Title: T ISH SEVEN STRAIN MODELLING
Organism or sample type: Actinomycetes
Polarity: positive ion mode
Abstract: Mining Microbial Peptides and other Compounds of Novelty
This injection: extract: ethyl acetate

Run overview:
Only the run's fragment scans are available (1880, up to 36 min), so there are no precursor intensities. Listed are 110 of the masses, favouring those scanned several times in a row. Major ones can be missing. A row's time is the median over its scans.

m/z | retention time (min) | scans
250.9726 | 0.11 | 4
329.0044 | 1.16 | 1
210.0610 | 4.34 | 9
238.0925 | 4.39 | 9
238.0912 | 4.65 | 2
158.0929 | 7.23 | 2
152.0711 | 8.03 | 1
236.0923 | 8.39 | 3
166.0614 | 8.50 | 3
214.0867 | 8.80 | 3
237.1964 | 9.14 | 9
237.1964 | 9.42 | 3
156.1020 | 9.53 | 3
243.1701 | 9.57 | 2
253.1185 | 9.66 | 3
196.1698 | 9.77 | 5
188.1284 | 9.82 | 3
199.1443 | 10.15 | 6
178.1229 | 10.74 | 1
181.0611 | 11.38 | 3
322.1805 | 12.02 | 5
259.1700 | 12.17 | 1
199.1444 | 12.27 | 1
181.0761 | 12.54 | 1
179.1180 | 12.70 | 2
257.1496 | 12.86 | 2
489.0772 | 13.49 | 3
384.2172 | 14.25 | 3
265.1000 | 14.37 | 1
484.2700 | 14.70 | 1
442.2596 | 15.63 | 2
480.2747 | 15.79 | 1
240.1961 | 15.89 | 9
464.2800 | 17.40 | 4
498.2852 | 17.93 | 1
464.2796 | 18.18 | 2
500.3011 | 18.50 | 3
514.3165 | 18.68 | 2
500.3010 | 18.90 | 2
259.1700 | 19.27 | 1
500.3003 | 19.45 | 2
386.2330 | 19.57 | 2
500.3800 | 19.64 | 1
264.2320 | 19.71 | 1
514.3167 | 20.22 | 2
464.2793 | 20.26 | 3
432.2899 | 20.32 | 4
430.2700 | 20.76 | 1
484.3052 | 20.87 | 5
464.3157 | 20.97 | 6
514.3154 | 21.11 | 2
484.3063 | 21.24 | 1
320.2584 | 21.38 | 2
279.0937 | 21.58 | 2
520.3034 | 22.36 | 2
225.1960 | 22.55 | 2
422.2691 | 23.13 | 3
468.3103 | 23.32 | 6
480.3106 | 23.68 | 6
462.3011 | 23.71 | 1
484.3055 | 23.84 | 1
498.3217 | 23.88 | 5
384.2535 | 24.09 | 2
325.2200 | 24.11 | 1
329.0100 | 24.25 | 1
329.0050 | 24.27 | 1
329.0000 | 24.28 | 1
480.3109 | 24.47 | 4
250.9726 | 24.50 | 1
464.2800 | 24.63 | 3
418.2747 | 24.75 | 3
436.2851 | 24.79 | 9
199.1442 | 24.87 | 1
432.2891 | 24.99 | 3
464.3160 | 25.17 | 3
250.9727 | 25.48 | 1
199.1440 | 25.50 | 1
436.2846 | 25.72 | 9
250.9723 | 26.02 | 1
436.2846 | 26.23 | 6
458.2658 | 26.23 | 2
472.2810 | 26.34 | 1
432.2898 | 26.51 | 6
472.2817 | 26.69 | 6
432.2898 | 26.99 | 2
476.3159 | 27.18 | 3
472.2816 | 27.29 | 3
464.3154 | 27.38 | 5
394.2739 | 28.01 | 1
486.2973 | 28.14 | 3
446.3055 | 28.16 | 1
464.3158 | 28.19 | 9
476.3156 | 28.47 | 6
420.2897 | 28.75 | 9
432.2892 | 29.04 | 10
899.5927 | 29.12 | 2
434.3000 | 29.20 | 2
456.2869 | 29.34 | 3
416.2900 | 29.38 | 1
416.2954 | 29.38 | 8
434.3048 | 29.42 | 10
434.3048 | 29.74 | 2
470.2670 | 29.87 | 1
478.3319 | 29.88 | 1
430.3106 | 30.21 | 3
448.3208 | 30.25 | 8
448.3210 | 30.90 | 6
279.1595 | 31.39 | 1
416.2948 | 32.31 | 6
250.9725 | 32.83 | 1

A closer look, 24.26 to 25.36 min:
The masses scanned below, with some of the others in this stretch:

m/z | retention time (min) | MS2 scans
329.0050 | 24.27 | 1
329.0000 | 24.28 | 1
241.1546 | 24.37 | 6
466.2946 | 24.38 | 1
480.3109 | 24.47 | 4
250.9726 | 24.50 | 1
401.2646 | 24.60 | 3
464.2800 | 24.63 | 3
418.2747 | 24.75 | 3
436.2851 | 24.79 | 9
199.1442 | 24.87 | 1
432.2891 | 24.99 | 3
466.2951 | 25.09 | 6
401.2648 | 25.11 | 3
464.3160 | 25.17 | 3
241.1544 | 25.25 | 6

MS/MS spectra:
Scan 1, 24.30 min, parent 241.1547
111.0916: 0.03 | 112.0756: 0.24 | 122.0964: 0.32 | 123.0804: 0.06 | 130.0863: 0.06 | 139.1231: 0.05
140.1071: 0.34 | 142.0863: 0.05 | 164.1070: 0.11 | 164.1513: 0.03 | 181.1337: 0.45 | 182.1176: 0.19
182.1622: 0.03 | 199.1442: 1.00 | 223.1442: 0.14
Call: Likely formula C12H20N2O3 ([M+H]+, ion C12H21N2O3+).
Peaks: 112.0756 C6H10NO+; 122.0964 C8H12N+; 123.0804 C8H11O+; 130.0863 C6H12NO2+; 139.1231 C8H15N2+; 140.1071 C8H14NO+; 142.0863 C7H12NO2+; 164.1070 C10H14NO+; 181.1337 C10H17N2O+; 182.1176 C10H16NO2+; 199.1442 C10H19N2O2+; 223.1442 C12H19N2O2+

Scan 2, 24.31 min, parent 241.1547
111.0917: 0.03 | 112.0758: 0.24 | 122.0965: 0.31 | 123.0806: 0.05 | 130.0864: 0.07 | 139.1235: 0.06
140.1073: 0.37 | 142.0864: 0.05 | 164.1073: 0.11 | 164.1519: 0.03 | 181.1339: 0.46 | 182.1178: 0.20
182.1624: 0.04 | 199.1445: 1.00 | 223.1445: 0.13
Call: Likely formula C12H20N2O3 ([M+H]+, ion C12H21N2O3+).
Peaks: 112.0758 C6H10NO+; 122.0965 C8H12N+; 123.0806 C8H11O+; 130.0864 C6H12NO2+; 139.1235 C8H15N2+; 140.1073 C8H14NO+; 142.0864 C7H12NO2+; 164.1073 C10H14NO+; 181.1339 C10H17N2O+; 182.1178 C10H16NO2+; 199.1445 C10H19N2O2+; 223.1445 C12H19N2O2+

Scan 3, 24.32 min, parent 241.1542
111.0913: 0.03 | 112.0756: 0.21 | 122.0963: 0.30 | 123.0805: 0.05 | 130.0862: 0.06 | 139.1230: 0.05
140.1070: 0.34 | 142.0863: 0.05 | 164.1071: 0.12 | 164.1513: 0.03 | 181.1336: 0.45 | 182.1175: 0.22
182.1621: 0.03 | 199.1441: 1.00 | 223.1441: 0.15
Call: Likely formula C12H20N2O3 ([M+H]+, ion C12H21N2O3+).
Peaks: 112.0756 C6H10NO+; 122.0963 C8H12N+; 123.0805 C8H11O+; 130.0862 C6H12NO2+; 139.1230 C8H15N2+; 140.1070 C8H14NO+; 142.0863 C7H12NO2+; 164.1071 C10H14NO+; 181.1336 C10H17N2O+; 182.1175 C10H16NO2+; 199.1441 C10H19N2O2+; 223.1441 C12H19N2O2+

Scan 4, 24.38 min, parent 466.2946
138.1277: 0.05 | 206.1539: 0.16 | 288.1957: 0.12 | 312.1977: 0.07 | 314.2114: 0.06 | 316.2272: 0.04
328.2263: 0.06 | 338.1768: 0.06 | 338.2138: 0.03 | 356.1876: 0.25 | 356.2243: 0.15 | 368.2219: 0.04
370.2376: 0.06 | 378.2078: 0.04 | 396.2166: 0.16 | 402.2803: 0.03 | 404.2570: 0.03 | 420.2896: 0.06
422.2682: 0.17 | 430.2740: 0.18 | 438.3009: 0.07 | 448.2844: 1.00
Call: Likely formula C29H39NO4 ([M+H]+, ion C29H40NO4+).
Peaks: 138.1277 C9H16N+; 206.1539 C13H20NO+; 288.1957 C18H26NO2+; 314.2114 C20H28NO2+; 316.2272 C20H30NO2+; 328.2263 C21H30NO2+; 338.1768 C21H24NO3+; 356.1876 C21H26NO4+; 368.2219 C23H30NO3+; 370.2376 C23H32NO3+; 396.2166 C24H30NO4+; 420.2896 C28H38NO2+; 422.2682 C27H36NO3+; 430.2740 C29H36NO2+; 438.3009 C28H40NO3+; 448.2844 C29H38NO3+

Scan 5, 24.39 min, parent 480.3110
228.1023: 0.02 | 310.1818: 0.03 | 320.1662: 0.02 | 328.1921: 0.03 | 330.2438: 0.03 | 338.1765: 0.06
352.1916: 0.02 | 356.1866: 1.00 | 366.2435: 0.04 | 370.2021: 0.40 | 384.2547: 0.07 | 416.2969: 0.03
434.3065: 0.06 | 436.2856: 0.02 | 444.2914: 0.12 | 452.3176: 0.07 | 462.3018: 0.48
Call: Tentative composition C30H42NO4+.
Peaks: 338.1765 C21H24NO3+; 356.1866 C21H26NO4+; 366.2435 C24H32NO2+; 370.2021 C22H28NO4+; 384.2547 C24H34NO3+; 434.3065 C29H40NO2+; 444.2914 C30H38NO2+; 452.3176 C29H42NO3+; 462.3018 C30H40NO3+

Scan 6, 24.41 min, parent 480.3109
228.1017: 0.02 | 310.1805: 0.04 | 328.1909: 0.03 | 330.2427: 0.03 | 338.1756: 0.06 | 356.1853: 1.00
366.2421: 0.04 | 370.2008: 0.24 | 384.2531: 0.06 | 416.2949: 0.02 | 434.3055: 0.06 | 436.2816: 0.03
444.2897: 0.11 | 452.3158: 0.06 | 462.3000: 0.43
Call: Tentative composition C30H42NO4+.
Peaks: 338.1756 C21H24NO3+; 356.1853 C21H26NO4+; 370.2008 C22H28NO4+; 384.2531 C24H34NO3+; 434.3055 C29H40NO2+; 444.2897 C30H38NO2+; 452.3158 C29H42NO3+; 462.3000 C30H40NO3+

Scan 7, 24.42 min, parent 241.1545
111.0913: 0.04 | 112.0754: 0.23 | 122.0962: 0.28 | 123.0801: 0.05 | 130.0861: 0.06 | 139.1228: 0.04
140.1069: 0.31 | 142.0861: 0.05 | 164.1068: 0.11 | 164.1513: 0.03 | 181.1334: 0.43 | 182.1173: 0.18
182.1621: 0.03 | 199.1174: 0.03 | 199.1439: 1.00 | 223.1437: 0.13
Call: Likely formula C12H20N2O3 ([M+H]+, ion C12H21N2O3+).
Peaks: 112.0754 C6H10NO+; 122.0962 C8H12N+; 123.0801 C8H11O+; 130.0861 C6H12NO2+; 139.1228 C8H15N2+; 140.1069 C8H14NO+; 142.0861 C7H12NO2+; 164.1068 C10H14NO+; 181.1334 C10H17N2O+; 182.1173 C10H16NO2+; 199.1439 C10H19N2O2+; 223.1437 C12H19N2O2+

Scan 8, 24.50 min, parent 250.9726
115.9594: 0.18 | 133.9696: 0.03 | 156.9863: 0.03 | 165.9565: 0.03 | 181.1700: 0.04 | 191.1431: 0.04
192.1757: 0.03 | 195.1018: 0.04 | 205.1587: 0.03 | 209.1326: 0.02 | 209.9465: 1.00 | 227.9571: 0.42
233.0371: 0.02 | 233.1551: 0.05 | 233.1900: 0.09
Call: Reads as inorganic or metal-containing ion.

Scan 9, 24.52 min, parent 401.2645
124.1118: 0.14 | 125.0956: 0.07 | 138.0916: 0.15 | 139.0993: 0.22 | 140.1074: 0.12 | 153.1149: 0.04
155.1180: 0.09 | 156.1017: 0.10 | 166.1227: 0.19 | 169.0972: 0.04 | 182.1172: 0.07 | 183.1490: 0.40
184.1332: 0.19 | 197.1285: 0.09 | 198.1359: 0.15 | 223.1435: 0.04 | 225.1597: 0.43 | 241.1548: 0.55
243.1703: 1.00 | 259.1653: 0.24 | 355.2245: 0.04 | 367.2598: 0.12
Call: Likely formula C20H36N2O6 ([M+H]+, ion C20H37N2O6+).
Peaks: 124.1118 C8H14N+; 125.0956 C8H13O+; 138.0916 C8H12NO+; 140.1074 C8H14NO+; 155.1180 C8H15N2O+; 156.1017 C8H14NO2+; 166.1227 C10H16NO+; 169.0972 C8H13N2O2+; 182.1172 C10H16NO2+; 183.1490 C10H19N2O+; 184.1332 C10H18NO2+; 197.1285 C10H17N2O2+; 223.1435 C12H19N2O2+; 225.1597 C12H21N2O2+; 241.1548 C12H21N2O3+; 243.1703 C12H23N2O3+; 259.1653 C12H23N2O4+

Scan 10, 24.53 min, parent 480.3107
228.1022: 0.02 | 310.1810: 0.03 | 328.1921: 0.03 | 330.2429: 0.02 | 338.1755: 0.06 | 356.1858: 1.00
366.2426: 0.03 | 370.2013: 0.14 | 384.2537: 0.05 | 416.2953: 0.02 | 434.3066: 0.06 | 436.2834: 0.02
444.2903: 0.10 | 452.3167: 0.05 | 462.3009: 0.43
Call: Tentative composition C30H42NO4+.
Peaks: 338.1755 C21H24NO3+; 356.1858 C21H26NO4+; 370.2013 C22H28NO4+; 384.2537 C24H34NO3+; 434.3066 C29H40NO2+; 444.2903 C30H38NO2+; 452.3167 C29H42NO3+; 462.3009 C30H40NO3+

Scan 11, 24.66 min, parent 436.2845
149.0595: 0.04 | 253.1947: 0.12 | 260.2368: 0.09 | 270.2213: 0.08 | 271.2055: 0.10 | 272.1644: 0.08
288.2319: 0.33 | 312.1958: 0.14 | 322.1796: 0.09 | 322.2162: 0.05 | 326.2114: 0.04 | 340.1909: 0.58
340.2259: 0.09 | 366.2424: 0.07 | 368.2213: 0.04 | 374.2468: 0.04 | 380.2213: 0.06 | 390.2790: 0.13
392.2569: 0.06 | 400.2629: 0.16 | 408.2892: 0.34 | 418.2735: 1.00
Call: The ion is C28H38NO3+.
Peaks: 253.1947 C19H25+; 260.2368 C18H30N+; 270.2213 C19H28N+; 271.2055 C19H27O+; 272.1644 C17H22NO2+; 288.2319 C19H30NO+; 312.1958 C20H26NO2+; 322.1796 C21H24NO2+; 322.2162 C22H28NO+; 340.1909 C21H26NO3+; 340.2259 C22H30NO2+; 366.2424 C24H32NO2+; 368.2213 C23H30NO3+; 374.2468 C26H32NO+; 380.2213 C24H30NO3+; 390.2790 C27H36NO+; 392.2569 C26H34NO2+; 400.2629 C28H34NO+; 408.2892 C27H38NO2+; 418.2735 C28H36NO2+

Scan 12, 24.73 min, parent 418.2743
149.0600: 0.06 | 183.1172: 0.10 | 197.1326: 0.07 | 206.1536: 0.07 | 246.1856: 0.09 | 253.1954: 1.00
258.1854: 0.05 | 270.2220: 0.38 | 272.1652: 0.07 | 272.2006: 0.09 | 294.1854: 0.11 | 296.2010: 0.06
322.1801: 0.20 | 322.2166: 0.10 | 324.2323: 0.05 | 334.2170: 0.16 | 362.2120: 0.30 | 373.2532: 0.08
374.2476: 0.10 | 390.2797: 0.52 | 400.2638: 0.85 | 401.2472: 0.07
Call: The ion is C28H36NO2+.
Peaks: 149.0600 C9H9O2+; 183.1172 C14H15+; 197.1326 C15H17+; 206.1536 C13H20NO+; 246.1856 C16H24NO+; 253.1954 C19H25+; 258.1854 C17H24NO+; 270.2220 C19H28N+; 272.1652 C17H22NO2+; 272.2006 C18H26NO+; 294.1854 C20H24NO+; 296.2010 C20H26NO+; 322.1801 C21H24NO2+; 322.2166 C22H28NO+; 324.2323 C22H30NO+; 334.2170 C23H28NO+; 362.2120 C24H28NO2+; 373.2532 C27H33O+; 374.2476 C26H32NO+; 390.2797 C27H36NO+; 400.2638 C28H34NO+; 401.2472 C28H33O2+

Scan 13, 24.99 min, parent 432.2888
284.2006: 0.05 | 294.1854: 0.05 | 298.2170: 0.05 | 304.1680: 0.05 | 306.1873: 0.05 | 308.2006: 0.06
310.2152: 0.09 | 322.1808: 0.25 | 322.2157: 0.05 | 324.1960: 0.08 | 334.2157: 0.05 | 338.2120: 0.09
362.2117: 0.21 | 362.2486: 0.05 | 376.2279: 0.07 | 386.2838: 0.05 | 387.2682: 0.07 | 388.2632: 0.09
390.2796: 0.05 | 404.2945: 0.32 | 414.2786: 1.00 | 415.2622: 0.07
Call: Tentative composition C29H38NO2+.
Peaks: 284.2006 C19H26NO+; 294.1854 C20H24NO+; 298.2170 C20H28NO+; 304.1680 C21H22NO+; 308.2006 C21H26NO+; 310.2152 C21H28NO+; 322.1808 C21H24NO2+; 322.2157 C22H28NO+; 324.1960 C21H26NO2+; 334.2157 C23H28NO+; 338.2120 C22H28NO2+; 362.2117 C24H28NO2+; 362.2486 C25H32NO+; 376.2279 C25H30NO2+; 386.2838 C28H36N+; 387.2682 C28H35O+; 388.2632 C27H34NO+; 390.2796 C27H36NO+; 404.2945 C28H38NO+; 414.2786 C29H36NO+; 415.2622 C29H35O2+

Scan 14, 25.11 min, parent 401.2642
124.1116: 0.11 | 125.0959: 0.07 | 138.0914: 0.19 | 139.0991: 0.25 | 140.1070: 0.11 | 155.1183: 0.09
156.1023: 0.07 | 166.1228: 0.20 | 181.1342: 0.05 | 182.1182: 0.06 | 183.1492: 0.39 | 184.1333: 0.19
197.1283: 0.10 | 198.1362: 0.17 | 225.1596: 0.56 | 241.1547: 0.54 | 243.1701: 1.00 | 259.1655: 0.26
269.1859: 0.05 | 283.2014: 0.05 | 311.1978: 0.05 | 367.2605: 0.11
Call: Likely formula C20H36N2O6 ([M+H]+, ion C20H37N2O6+).
Peaks: 124.1116 C8H14N+; 125.0959 C8H13O+; 138.0914 C8H12NO+; 140.1070 C8H14NO+; 155.1183 C8H15N2O+; 156.1023 C8H14NO2+; 166.1228 C10H16NO+; 181.1342 C10H17N2O+; 182.1182 C10H16NO2+; 183.1492 C10H19N2O+; 184.1333 C10H18NO2+; 197.1283 C10H17N2O2+; 225.1596 C12H21N2O2+; 241.1547 C12H21N2O3+; 243.1701 C12H23N2O3+; 259.1655 C12H23N2O4+; 269.1859 C14H25N2O3+; 283.2014 C15H27N2O3+; 311.1978 C16H27N2O4+

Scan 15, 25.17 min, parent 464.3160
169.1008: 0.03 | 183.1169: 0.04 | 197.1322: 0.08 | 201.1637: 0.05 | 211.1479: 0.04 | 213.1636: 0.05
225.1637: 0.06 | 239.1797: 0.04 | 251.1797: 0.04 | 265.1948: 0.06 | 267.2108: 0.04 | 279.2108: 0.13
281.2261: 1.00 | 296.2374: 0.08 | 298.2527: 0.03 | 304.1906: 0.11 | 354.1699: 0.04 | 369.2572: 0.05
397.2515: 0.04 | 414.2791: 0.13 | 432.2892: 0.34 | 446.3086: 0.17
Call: Tentative composition C30H42NO3+.
Peaks: 183.1169 C14H15+; 197.1322 C15H17+; 201.1637 C15H21+; 213.1636 C16H21+; 225.1637 C17H21+; 239.1797 C18H23+; 251.1797 C19H23+; 265.1948 C20H25+; 267.2108 C20H27+; 279.2108 C21H27+; 281.2261 C21H29+; 296.2374 C21H30N+; 304.1906 C18H26NO3+; 369.2572 C28H33+; 397.2515 C29H33O+; 414.2791 C29H36NO+; 432.2892 C29H38NO2+

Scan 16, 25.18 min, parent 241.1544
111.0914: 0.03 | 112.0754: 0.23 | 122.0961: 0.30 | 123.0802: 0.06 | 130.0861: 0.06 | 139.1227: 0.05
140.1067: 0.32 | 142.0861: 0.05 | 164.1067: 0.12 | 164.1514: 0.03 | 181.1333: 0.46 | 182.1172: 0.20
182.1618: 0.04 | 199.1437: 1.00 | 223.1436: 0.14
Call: The ion is C12H21N2O3+.
Peaks: 112.0754 C6H10NO+; 122.0961 C8H12N+; 123.0802 C8H11O+; 130.0861 C6H12NO2+; 139.1227 C8H15N2+; 140.1067 C8H14NO+; 142.0861 C7H12NO2+; 164.1067 C10H14NO+; 181.1333 C10H17N2O+; 182.1172 C10H16NO2+; 199.1437 C10H19N2O2+; 223.1436 C12H19N2O2+

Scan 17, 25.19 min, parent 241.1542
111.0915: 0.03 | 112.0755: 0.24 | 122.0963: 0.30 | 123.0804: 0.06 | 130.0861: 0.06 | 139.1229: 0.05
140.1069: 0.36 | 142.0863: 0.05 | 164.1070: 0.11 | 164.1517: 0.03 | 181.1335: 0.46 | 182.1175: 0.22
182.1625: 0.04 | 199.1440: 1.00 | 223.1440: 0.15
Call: The ion is C12H21N2O3+.
Peaks: 112.0755 C6H10NO+; 122.0963 C8H12N+; 123.0804 C8H11O+; 130.0861 C6H12NO2+; 139.1229 C8H15N2+; 140.1069 C8H14NO+; 142.0863 C7H12NO2+; 164.1070 C10H14NO+; 181.1335 C10H17N2O+; 182.1175 C10H16NO2+; 199.1440 C10H19N2O2+; 223.1440 C12H19N2O2+

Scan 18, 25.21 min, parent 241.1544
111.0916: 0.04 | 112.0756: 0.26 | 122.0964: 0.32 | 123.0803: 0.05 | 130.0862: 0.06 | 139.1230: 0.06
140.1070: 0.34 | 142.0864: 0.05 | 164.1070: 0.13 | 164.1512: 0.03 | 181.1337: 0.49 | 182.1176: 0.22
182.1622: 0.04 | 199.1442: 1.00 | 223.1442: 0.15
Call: The ion is C12H21N2O3+.
Peaks: 112.0756 C6H10NO+; 122.0964 C8H12N+; 123.0803 C8H11O+; 130.0862 C6H12NO2+; 139.1230 C8H15N2+; 140.1070 C8H14NO+; 142.0864 C7H12NO2+; 164.1070 C10H14NO+; 181.1337 C10H17N2O+; 182.1176 C10H16NO2+; 199.1442 C10H19N2O2+; 223.1442 C12H19N2O2+

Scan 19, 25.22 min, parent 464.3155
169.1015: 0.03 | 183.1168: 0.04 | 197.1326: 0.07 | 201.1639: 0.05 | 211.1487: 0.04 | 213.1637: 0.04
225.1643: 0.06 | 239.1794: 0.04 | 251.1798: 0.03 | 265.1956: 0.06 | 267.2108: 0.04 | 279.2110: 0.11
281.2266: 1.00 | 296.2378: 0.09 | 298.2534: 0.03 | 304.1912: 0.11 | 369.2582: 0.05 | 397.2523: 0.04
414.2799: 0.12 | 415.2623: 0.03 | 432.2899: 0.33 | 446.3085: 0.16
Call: Tentative composition C30H42NO3+.
Peaks: 183.1168 C14H15+; 197.1326 C15H17+; 201.1639 C15H21+; 225.1643 C17H21+; 265.1956 C20H25+; 267.2108 C20H27+; 279.2110 C21H27+; 281.2266 C21H29+; 296.2378 C21H30N+; 304.1912 C18H26NO3+; 369.2582 C28H33+; 397.2523 C29H33O+; 414.2799 C29H36NO+; 432.2899 C29H38NO2+

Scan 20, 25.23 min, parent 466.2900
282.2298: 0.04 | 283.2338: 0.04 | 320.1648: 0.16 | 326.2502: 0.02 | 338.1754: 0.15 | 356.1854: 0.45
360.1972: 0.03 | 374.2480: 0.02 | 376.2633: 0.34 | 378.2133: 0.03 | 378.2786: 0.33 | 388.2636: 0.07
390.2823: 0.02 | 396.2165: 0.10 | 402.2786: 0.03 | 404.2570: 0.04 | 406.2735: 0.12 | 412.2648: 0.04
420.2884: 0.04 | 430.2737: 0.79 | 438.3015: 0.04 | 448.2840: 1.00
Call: Likely formula C29H39NO4 ([M+H]+, ion C29H40NO4+).
Peaks: 320.1648 C21H22NO2+; 338.1754 C21H24NO3+; 356.1854 C21H26NO4+; 376.2633 C26H34NO+; 378.2786 C26H36NO+; 388.2636 C27H34NO+; 396.2165 C24H30NO4+; 406.2735 C27H36NO2+; 412.2648 C29H34NO+; 420.2884 C28H38NO2+; 430.2737 C29H36NO2+; 448.2840 C29H38NO3+

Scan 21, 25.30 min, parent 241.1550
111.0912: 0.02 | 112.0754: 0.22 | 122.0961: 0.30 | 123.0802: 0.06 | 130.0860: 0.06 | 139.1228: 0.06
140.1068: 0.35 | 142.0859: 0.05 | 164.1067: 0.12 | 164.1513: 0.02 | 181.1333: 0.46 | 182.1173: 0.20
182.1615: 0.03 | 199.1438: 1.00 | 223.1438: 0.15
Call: The ion is C12H21N2O3+.
Peaks: 112.0754 C6H10NO+; 122.0961 C8H12N+; 123.0802 C8H11O+; 130.0860 C6H12NO2+; 139.1228 C8H15N2+; 140.1068 C8H14NO+; 142.0859 C7H12NO2+; 164.1067 C10H14NO+; 181.1333 C10H17N2O+; 182.1173 C10H16NO2+; 199.1438 C10H19N2O2+; 223.1438 C12H19N2O2+

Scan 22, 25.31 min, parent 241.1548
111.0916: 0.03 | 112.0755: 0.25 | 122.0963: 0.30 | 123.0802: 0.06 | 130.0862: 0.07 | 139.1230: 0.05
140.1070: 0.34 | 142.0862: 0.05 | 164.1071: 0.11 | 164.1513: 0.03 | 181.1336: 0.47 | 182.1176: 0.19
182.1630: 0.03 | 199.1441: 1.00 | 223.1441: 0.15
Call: The ion is C12H21N2O3+.
Peaks: 112.0755 C6H10NO+; 122.0963 C8H12N+; 123.0802 C8H11O+; 130.0862 C6H12NO2+; 139.1230 C8H15N2+; 140.1070 C8H14NO+; 142.0862 C7H12NO2+; 164.1071 C10H14NO+; 181.1336 C10H17N2O+; 182.1176 C10H16NO2+; 199.1441 C10H19N2O2+; 223.1441 C12H19N2O2+

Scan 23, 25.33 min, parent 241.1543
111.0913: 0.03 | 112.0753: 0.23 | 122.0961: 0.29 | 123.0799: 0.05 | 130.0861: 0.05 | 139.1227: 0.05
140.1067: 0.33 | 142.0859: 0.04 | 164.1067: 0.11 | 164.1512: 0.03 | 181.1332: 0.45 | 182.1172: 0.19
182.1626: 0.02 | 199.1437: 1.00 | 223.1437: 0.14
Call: The ion is C12H21N2O3+.
Peaks: 112.0753 C6H10NO+; 122.0961 C8H12N+; 123.0799 C8H11O+; 130.0861 C6H12NO2+; 139.1227 C8H15N2+; 140.1067 C8H14NO+; 142.0859 C7H12NO2+; 164.1067 C10H14NO+; 181.1332 C10H17N2O+; 182.1172 C10H16NO2+; 199.1437 C10H19N2O2+; 223.1437 C12H19N2O2+

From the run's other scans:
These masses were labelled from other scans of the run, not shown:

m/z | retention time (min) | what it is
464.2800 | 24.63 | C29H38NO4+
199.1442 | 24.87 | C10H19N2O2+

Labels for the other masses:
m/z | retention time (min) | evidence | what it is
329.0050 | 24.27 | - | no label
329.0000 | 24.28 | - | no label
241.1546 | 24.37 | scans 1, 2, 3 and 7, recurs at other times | probably C12H20N2O3 [M+H]+ (perhaps background, or a peak's tail)
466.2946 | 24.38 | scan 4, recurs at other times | probably C29H39NO4 [M+H]+ (perhaps background, or a peak's tail)
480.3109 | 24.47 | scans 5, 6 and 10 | tentatively C30H42NO4+
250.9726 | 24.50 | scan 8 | probably an inorganic or metal-containing ion
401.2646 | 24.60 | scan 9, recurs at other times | probably C20H36N2O6 [M+H]+ (perhaps background, or a peak's tail)
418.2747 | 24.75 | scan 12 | C28H36NO2+
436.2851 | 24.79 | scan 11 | C28H38NO3+
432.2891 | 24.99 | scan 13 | tentatively C29H38NO2+
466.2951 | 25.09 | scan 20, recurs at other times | probably C29H39NO4 [M+H]+ (perhaps background, or a peak's tail)
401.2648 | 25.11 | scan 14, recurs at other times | probably C20H36N2O6 [M+H]+ (perhaps background, or a peak's tail)
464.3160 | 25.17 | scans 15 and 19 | tentatively C30H42NO3+
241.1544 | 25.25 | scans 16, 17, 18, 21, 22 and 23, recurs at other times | C12H21N2O3+ (perhaps background, or a peak's tail)